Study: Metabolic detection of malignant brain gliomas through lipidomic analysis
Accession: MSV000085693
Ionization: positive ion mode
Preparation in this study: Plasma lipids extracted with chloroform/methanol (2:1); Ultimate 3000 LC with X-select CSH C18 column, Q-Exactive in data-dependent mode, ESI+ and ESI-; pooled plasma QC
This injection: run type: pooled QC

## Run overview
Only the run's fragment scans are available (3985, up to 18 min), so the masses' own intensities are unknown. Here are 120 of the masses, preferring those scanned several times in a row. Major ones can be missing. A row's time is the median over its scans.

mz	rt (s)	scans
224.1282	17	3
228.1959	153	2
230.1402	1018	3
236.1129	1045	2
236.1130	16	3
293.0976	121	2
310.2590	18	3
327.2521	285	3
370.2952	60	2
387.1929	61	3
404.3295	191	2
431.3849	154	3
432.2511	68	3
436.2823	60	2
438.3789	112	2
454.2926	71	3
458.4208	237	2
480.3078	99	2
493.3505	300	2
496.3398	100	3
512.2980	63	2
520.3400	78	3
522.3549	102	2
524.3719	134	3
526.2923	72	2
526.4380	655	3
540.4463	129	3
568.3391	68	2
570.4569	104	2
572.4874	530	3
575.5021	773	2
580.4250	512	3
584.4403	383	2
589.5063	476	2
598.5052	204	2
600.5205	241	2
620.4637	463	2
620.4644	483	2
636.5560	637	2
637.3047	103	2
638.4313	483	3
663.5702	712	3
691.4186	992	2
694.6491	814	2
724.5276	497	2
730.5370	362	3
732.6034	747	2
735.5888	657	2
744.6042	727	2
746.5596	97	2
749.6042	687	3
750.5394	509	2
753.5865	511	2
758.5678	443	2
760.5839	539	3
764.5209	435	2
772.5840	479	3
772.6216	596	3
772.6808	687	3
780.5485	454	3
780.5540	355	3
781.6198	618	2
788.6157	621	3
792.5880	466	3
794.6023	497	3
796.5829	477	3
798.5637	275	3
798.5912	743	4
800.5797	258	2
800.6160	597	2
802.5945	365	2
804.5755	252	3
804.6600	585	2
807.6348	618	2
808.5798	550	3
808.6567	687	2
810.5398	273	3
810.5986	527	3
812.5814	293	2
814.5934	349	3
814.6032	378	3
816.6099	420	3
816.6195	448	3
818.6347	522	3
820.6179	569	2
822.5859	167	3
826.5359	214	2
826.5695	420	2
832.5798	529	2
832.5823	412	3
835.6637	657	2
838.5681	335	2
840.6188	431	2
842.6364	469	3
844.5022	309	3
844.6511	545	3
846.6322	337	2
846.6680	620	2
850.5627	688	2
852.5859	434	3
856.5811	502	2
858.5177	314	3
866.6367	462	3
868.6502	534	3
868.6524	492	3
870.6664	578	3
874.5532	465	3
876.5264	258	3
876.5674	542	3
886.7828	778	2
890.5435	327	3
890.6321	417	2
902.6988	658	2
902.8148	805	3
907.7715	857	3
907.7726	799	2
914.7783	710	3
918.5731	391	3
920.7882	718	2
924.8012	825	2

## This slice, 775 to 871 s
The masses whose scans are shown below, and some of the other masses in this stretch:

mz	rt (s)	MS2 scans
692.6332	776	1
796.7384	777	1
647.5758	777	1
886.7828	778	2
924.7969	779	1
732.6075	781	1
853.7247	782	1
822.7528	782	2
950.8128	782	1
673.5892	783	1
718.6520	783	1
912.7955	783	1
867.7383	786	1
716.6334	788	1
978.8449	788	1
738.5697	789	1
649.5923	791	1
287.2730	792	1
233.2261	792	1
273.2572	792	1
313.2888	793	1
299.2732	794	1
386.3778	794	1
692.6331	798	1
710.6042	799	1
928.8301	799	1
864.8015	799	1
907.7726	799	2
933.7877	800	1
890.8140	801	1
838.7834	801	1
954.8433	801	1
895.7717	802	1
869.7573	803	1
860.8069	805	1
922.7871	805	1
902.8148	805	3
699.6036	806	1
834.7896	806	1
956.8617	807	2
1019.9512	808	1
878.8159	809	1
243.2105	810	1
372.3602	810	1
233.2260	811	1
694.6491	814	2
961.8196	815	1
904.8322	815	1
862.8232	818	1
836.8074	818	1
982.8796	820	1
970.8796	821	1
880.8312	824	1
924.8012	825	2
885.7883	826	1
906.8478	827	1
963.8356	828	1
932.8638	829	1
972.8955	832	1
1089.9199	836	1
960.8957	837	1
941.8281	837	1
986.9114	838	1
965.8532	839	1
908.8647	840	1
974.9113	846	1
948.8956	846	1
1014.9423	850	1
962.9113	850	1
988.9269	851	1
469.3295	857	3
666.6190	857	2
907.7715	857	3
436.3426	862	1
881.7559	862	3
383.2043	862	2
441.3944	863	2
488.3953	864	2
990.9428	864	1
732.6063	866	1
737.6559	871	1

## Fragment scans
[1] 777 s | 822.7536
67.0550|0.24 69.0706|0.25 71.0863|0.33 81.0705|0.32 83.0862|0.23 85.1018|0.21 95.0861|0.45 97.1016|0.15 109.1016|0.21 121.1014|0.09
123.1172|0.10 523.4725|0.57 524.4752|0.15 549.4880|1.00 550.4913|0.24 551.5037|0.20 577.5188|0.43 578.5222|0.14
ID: Assigned ions: 549.4880 C35H65O4+, 523.4725 C33H63O4+, 95.0861 C7H11+. Lipid: TG 48:1 (C51H96O6, [M+NH4]+). Only the total of carbons and double bonds is known.

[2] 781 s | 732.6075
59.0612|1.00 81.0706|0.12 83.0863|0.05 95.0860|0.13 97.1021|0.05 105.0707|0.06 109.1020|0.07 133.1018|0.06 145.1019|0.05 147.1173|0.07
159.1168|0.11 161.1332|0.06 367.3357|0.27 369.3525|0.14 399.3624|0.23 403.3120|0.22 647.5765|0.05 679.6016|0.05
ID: By mass alone: 159.1168 C12H15+, 109.1020 C8H13+, 95.0860 C7H11+, 81.0706 C6H9+, 59.0612 C2H7N2+.

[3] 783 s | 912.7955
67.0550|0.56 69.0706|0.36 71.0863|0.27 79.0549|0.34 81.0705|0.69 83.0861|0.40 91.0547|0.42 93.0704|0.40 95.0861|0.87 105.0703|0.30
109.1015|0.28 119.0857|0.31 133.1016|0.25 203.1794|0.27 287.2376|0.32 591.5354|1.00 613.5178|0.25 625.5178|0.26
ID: Assigned ions: 591.5354 C38H71O4+, 95.0861 C7H11+, 81.0705 C6H9+. [M+NH4]+ of TG 55:5, C58H102O6 (rule-based lipid annotation). Sum composition; the individual chains are not resolved.

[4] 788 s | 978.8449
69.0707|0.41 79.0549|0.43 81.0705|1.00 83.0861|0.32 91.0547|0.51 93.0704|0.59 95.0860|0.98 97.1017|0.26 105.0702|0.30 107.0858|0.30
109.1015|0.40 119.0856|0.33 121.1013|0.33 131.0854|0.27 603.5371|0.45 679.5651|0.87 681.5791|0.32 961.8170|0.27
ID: Peaks explained: 679.5651 C45H75O4+, 603.5371 C39H71O4+, 95.0860 C7H11+, 93.0704 C7H9+, 91.0547 C7H7+, 81.0705 C6H9+. Composition C63H112NO6+; not identified further. Confidence 0.99. Likely class: Glycerolipids.

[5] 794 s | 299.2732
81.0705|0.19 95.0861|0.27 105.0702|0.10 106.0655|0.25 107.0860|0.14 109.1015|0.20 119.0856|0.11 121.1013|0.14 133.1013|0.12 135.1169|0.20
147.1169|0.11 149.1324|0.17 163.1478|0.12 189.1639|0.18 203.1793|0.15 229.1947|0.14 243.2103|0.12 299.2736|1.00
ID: Assigned ions: 135.1169 C10H15+, 95.0861 C7H11+. Composition C22H35+; not identified further. Confidence 0.98.

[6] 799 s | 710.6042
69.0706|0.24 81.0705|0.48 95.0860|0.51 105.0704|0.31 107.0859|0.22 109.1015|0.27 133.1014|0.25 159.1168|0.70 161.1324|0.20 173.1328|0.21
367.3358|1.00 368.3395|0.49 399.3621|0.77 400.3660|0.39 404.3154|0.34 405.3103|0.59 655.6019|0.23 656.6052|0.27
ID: By mass alone: 159.1168 C12H15+, 109.1015 C8H13+, 105.0704 C8H9+, 95.0860 C7H11+, 81.0705 C6H9+.

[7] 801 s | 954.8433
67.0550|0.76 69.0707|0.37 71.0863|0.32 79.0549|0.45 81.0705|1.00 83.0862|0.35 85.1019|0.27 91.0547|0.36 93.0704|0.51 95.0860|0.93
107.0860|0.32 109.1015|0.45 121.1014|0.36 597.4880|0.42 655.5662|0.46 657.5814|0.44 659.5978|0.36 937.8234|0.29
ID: Fragment formulas: 95.0860 C7H11+, 81.0705 C6H9+, 67.0550 C5H7+. Lipid: TG 58:5 (C61H108O6, [M+NH4]+). Only the total of carbons and double bonds is known.

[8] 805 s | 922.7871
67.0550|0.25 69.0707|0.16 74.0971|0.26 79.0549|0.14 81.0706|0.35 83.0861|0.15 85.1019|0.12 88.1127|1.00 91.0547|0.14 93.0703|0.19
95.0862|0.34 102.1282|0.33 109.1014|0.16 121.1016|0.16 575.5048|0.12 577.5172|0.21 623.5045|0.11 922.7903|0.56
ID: Fragments: 577.5172 C37H69O4+, 95.0862 C7H11+, 81.0706 C6H9+, 67.0550 C5H7+. Composition C59H104NO6+; not identified further. Confidence 0.96. Likely class: Glycerolipids.

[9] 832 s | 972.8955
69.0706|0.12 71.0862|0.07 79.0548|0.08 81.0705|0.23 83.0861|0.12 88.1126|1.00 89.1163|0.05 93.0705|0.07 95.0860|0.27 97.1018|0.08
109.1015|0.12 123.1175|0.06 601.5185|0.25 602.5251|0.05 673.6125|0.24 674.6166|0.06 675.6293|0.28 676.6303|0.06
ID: Fragment formulas: 675.6293 C44H83O4+, 95.0860 C7H11+. Composition C62H118NO6+; not identified further. Confidence 0.98. Likely class: Glycerolipids.

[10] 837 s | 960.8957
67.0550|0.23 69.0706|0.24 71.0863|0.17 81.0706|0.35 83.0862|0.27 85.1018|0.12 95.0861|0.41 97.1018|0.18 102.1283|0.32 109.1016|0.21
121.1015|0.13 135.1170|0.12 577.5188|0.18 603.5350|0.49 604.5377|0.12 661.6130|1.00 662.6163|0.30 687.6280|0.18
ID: Fragments: 661.6130 C43H81O4+, 603.5350 C39H71O4+. Composition C61H118NO6+; not identified further. Confidence 1.00. Likely class: Glycerolipids.

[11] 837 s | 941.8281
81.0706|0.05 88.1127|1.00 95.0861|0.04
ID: Composition C59H109N2O6+; not identified further. Another ion of the same compound would help confirm this. Confidence 0.94.

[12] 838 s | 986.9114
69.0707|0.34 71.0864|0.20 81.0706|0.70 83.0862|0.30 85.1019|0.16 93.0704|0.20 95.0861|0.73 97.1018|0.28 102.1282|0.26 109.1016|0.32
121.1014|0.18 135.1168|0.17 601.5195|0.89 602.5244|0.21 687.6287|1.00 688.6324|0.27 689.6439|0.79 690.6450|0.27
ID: Fragment formulas: 689.6439 C45H85O4+, 687.6287 C45H83O4+, 601.5195 C39H69O4+. Composition C63H120NO6+; not identified further. Confidence 1.00. Likely class: Glycerolipids.

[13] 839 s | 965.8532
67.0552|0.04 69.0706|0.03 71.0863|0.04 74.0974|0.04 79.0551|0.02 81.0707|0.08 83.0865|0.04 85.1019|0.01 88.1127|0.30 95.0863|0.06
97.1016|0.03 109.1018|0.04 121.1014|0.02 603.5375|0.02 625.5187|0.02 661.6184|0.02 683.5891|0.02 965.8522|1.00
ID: Fragments: 109.1018 C8H13+, 95.0863 C7H11+, 83.0865 C6H11+, 81.0707 C6H9+. Tentative composition C61H114NaO6+. Confidence 0.74. Likely class: Glycerolipids.

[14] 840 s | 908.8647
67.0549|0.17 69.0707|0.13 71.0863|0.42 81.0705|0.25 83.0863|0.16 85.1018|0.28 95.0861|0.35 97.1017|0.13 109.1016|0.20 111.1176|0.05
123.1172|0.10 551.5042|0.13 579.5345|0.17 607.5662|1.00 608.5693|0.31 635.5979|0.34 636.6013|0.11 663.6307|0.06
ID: Peaks explained: 635.5979 C41H79O4+, 607.5662 C39H75O4+, 95.0861 C7H11+, 85.1018 C6H13+, 81.0705 C6H9+, 71.0863 C5H11+. Lipid: TG 54:0 (C57H110O6, [M+NH4]+). Only the total of carbons and double bonds is known.

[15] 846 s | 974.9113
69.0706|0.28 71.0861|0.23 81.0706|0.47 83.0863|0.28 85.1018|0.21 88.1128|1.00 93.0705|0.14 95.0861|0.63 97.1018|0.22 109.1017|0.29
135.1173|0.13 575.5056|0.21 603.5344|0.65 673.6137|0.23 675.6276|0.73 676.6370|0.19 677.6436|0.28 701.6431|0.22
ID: Fragments: 675.6276 C44H83O4+, 603.5344 C39H71O4+, 95.0861 C7H11+. Composition C62H120NO6+; not identified further. Confidence 0.99. Likely class: Glycerolipids.

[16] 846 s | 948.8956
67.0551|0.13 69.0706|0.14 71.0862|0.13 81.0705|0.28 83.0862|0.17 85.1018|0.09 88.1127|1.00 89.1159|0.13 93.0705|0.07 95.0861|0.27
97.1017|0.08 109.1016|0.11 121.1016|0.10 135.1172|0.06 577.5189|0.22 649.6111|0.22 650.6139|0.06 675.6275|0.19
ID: Fragments: 675.6275 C44H83O4+, 649.6111 C42H81O4+, 577.5189 C37H69O4+, 95.0861 C7H11+, 83.0862 C6H11+, 81.0705 C6H9+. Tentative composition C60H118NO6+. Confidence 0.79.

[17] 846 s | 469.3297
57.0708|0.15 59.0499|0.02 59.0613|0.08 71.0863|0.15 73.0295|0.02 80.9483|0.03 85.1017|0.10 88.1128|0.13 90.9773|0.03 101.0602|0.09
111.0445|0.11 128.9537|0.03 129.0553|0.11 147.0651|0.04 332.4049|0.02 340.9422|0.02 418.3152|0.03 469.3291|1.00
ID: Tentative composition C28H46NaO4+. Another ion of the same compound would help confirm this. Confidence 0.67.

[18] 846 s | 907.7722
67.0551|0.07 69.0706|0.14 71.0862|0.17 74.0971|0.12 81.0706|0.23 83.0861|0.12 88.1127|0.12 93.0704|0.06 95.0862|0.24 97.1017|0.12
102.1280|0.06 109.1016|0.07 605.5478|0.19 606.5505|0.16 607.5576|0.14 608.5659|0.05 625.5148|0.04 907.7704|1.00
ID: Likely formula C57H104O6 ([M+Na]+, ion C57H104NaO6+). Confidence 0.91. Likely class: Glycerolipids. A better scan would help confirm this.

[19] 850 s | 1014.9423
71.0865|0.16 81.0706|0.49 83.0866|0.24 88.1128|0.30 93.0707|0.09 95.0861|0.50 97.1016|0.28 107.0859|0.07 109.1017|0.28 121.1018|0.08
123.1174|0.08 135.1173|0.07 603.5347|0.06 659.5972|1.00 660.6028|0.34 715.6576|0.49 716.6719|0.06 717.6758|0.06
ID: Assigned ions: 659.5972 C43H79O4+, 95.0861 C7H11+. Composition C65H124NO6+; not identified further. Confidence 0.99. Likely class: Glycerolipids.

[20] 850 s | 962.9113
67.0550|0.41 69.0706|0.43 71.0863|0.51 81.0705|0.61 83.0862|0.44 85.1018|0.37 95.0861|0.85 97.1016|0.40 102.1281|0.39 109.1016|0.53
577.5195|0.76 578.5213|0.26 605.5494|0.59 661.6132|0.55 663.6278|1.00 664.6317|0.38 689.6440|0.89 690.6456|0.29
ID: Assigned product ions: 689.6440 C45H85O4+, 663.6278 C43H83O4+, 95.0861 C7H11+. Composition C61H120NO6+; not identified further. Confidence 1.00. Likely class: Glycerolipids.

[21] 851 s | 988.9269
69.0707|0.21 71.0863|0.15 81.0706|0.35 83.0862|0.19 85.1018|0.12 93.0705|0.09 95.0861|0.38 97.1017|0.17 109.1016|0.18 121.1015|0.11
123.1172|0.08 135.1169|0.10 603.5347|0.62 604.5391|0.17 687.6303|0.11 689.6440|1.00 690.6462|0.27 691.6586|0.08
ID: Assigned product ions: 689.6440 C45H85O4+, 603.5347 C39H71O4+, 95.0861 C7H11+, 83.0862 C6H11+, 81.0706 C6H9+, 69.0707 C5H9+. Composition C63H122NO6+; not identified further. Confidence 1.00. Likely class: Glycerolipids.

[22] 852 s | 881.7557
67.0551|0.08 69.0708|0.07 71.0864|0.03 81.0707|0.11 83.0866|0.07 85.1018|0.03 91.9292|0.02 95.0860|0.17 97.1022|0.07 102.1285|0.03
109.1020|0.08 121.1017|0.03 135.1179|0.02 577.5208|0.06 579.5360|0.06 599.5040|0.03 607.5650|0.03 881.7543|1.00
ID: Peaks explained: 109.1020 C8H13+, 95.0860 C7H11+, 83.0866 C6H11+, 81.0707 C6H9+, 69.0708 C5H9+, 67.0551 C5H7+. Likely formula C55H102O6 ([M+Na]+, ion C55H102NaO6+). Confidence 0.85. Likely class: Glycerolipids.

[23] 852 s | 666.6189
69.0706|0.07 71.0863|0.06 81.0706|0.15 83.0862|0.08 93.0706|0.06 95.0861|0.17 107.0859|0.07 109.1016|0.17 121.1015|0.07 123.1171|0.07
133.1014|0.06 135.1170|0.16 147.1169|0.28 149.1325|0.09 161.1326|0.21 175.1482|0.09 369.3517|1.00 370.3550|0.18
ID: Fragments: 369.3517 C27H45+, 161.1326 C12H17+, 147.1169 C11H15+. Fragments are those of a cholesteryl ester. Mass fits CE 18:2, C45H76O2, as [M+NH4]+. The chain is known only by its carbons and double bonds.

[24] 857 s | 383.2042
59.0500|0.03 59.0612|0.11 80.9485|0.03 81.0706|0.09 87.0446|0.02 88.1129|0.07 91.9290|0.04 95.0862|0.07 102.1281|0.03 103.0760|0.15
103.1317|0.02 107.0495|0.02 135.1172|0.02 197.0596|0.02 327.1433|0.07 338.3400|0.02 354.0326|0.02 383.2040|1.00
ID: Peaks explained: 103.0760 C5H11O2+, 95.0862 C7H11+, 81.0706 C6H9+. Tentatively Tributyl citrate, CCCCOC(=O)CC(O)(CC(=O)OCCCC)C(=O)OCCCC (C18H32O7, [M+Na]+). Confidence 0.69.
Structure candidates for C18H32O7 [M+Na]+, most likely first: Tributyl citrate, CCCCOC(=O)CC(O)(CC(=O)OCCCC)C(=O)OCCCC: 0.69; not listed: 0.31

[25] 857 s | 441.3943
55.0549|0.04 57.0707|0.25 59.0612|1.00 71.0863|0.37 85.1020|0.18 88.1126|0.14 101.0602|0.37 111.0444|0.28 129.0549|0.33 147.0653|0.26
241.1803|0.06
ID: Fragment formulas: 129.0549 C6H9O3+, 101.0602 C5H9O2+, 71.0863 C5H11+. Likely formula C27H52O4 ([M+H]+, ion C27H53O4+). Confidence 0.90. Likely class: Fatty Acyls.
Structure candidates for C27H52O4 [M+H]+, most likely first: CCCCCCCCCCCCCOC(=O)CCCCC(=O)OCCCCCCCC (in silico): 0.14; not listed: 0.86

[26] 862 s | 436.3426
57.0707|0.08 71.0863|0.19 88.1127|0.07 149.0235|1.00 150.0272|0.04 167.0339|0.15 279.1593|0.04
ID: Fragments: 167.0339 C8H7O4+, 149.0235 C8H5O3+, 71.0863 C5H11+. Likely formula C26H42O4 ([M+NH4]+, ion C26H46NO4+). Confidence 0.93. Likely class: Benzene and substituted derivatives.
Structure candidates for C26H42O4 [M+NH4]+, most likely first: Dinonyl phthalate, CCCCCCCCCOC(=O)c1ccccc1C(=O)OCCCCCCCCC: 0.11; Octyl decyl phthalate, CCCCCCCCCCOC(=O)c1ccccc1C(=O)OCCCCCCCC: 0.05; 1-O-heptyl 2-O-undecyl benzene-1,2-dicarboxylate, CCCCCCCCCCCOC(=O)c1ccccc1C(=O)OCCCCCCC: 0.04; bis(2-ethylheptyl) benzene-1,2-dicarboxylate, CCCCCC(CC)COC(=O)c1ccccc1C(=O)OCC(CC)CCCCC: 0.03; not listed: 0.77

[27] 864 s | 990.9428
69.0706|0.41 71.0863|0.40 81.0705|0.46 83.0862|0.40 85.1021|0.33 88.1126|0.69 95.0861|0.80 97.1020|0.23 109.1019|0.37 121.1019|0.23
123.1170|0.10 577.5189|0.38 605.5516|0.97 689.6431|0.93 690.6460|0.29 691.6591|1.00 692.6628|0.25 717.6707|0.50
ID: Assigned ions: 691.6591 C45H87O4+, 689.6431 C45H85O4+, 605.5516 C39H73O4+, 95.0861 C7H11+. Composition C63H124NO6+; not identified further. Confidence 0.99. Likely class: Glycerolipids.

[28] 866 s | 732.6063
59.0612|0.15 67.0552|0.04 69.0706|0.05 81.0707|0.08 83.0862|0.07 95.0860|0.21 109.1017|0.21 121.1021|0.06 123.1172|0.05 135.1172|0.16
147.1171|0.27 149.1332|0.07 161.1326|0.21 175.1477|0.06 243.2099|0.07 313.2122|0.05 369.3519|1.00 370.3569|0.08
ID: By mass alone: 161.1326 C12H17+, 147.1171 C11H15+, 135.1172 C10H15+, 109.1017 C8H13+, 95.0860 C7H11+.

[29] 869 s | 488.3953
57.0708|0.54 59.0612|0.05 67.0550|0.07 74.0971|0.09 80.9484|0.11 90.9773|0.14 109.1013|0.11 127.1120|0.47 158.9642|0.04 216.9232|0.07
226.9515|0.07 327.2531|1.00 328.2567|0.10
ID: Assigned product ions: 327.2531 C19H35O4+, 127.1120 C8H15O+, 109.1013 C8H13+, 57.0708 C4H9+. Tentative composition C27H54NO6+.

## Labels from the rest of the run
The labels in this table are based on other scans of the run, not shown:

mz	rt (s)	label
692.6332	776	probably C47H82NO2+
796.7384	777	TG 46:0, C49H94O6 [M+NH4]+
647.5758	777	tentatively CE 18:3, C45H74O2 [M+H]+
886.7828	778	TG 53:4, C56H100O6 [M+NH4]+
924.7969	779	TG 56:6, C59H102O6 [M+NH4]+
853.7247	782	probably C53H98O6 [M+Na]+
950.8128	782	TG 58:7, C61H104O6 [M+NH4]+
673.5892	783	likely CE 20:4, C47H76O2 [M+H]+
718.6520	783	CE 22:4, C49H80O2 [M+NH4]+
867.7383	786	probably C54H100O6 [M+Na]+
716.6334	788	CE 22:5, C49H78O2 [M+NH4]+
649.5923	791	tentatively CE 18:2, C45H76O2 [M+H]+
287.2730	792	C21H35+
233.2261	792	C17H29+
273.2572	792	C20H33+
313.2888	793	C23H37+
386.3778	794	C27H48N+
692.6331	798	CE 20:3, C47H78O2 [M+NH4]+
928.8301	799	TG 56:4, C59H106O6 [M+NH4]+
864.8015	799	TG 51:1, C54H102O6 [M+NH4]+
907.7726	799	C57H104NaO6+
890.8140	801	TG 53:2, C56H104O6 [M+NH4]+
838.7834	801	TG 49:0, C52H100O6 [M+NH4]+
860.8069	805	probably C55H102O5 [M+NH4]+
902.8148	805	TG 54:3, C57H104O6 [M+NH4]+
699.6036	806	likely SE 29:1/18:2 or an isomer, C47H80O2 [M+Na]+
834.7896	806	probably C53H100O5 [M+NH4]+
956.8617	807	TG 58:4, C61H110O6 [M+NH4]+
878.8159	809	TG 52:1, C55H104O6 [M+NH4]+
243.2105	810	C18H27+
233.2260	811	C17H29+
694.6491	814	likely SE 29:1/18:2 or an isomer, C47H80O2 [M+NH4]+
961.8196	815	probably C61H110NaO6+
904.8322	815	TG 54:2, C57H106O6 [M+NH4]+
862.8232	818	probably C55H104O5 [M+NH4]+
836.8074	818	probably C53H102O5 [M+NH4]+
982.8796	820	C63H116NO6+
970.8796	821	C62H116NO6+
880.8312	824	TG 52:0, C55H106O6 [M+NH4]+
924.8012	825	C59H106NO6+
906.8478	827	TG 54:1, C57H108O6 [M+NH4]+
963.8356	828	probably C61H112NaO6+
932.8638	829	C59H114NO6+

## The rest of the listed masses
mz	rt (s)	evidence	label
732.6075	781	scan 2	not assigned
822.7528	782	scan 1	TG 48:1, C51H96O6 [M+NH4]+
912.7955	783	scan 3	TG 55:5, C58H102O6 [M+NH4]+
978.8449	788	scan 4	C63H112NO6+
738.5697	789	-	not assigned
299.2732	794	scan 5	C22H35+
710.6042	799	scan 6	not assigned
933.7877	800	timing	probably [M+Na]+ of the molecule that gives 928.8301 (TG 56:4)
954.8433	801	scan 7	TG 58:5, C61H108O6 [M+NH4]+
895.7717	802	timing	probably [M+Na]+ of the molecule that gives 890.8140 (TG 53:2)
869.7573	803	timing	probably [M+Na]+ of the molecule that gives 864.8015 (TG 51:1)
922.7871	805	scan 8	C59H104NO6+
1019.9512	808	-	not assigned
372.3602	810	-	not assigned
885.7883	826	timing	probably [M+Na]+ of the molecule that gives 880.8312 (TG 52:0)
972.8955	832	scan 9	C62H118NO6+
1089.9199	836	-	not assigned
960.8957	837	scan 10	C61H118NO6+
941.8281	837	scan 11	probably C59H109N2O6+
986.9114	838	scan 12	C63H120NO6+
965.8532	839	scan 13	tentatively C61H114NaO6+
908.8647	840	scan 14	TG 54:0, C57H110O6 [M+NH4]+
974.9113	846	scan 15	C62H120NO6+
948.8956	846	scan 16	tentatively C60H118NO6+
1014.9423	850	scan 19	C65H124NO6+
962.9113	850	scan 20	C61H120NO6+
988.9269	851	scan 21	C63H122NO6+
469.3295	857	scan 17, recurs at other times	tentatively C28H46NaO4+ (perhaps background, or a peak's tail)
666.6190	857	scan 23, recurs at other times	CE 18:2, C45H76O2 [M+NH4]+ (perhaps background, or a peak's tail)
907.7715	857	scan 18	probably C57H104O6 [M+Na]+
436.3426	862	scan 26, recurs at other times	probably C26H42O4 [M+NH4]+ (perhaps background, or a peak's tail)
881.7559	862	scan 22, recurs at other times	probably C55H102O6 [M+Na]+ (perhaps background, or a peak's tail)
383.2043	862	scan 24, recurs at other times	tentatively Tributyl citrate, C18H32O7 [M+Na]+, usually a lab contaminant (perhaps background, or a peak's tail)
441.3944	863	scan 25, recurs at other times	probably C27H52O4 [M+H]+ (perhaps background, or a peak's tail)
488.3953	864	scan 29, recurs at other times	tentatively C27H54NO6+ (perhaps background, or a peak's tail)
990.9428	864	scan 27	C63H124NO6+
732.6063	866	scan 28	not assigned
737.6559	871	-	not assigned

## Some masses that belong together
- At 799 s, 2 masses probably come from one molecule, TG 56:4 (C59H106O6): 928.8301 [M+NH4]+ and 933.7877 [M+Na]+.
- At 799 s, 2 masses probably come from one molecule, TG 51:1 (C54H102O6): 864.8015 [M+NH4]+ and 869.7573 [M+Na]+.
- At 801 s, 2 masses probably come from one molecule, TG 53:2 (C56H104O6): 890.8140 [M+NH4]+ and 895.7717 [M+Na]+.
- At 824 s, 2 masses probably come from one molecule, TG 52:0 (C55H106O6): 880.8312 [M+NH4]+ and 885.7883 [M+Na]+.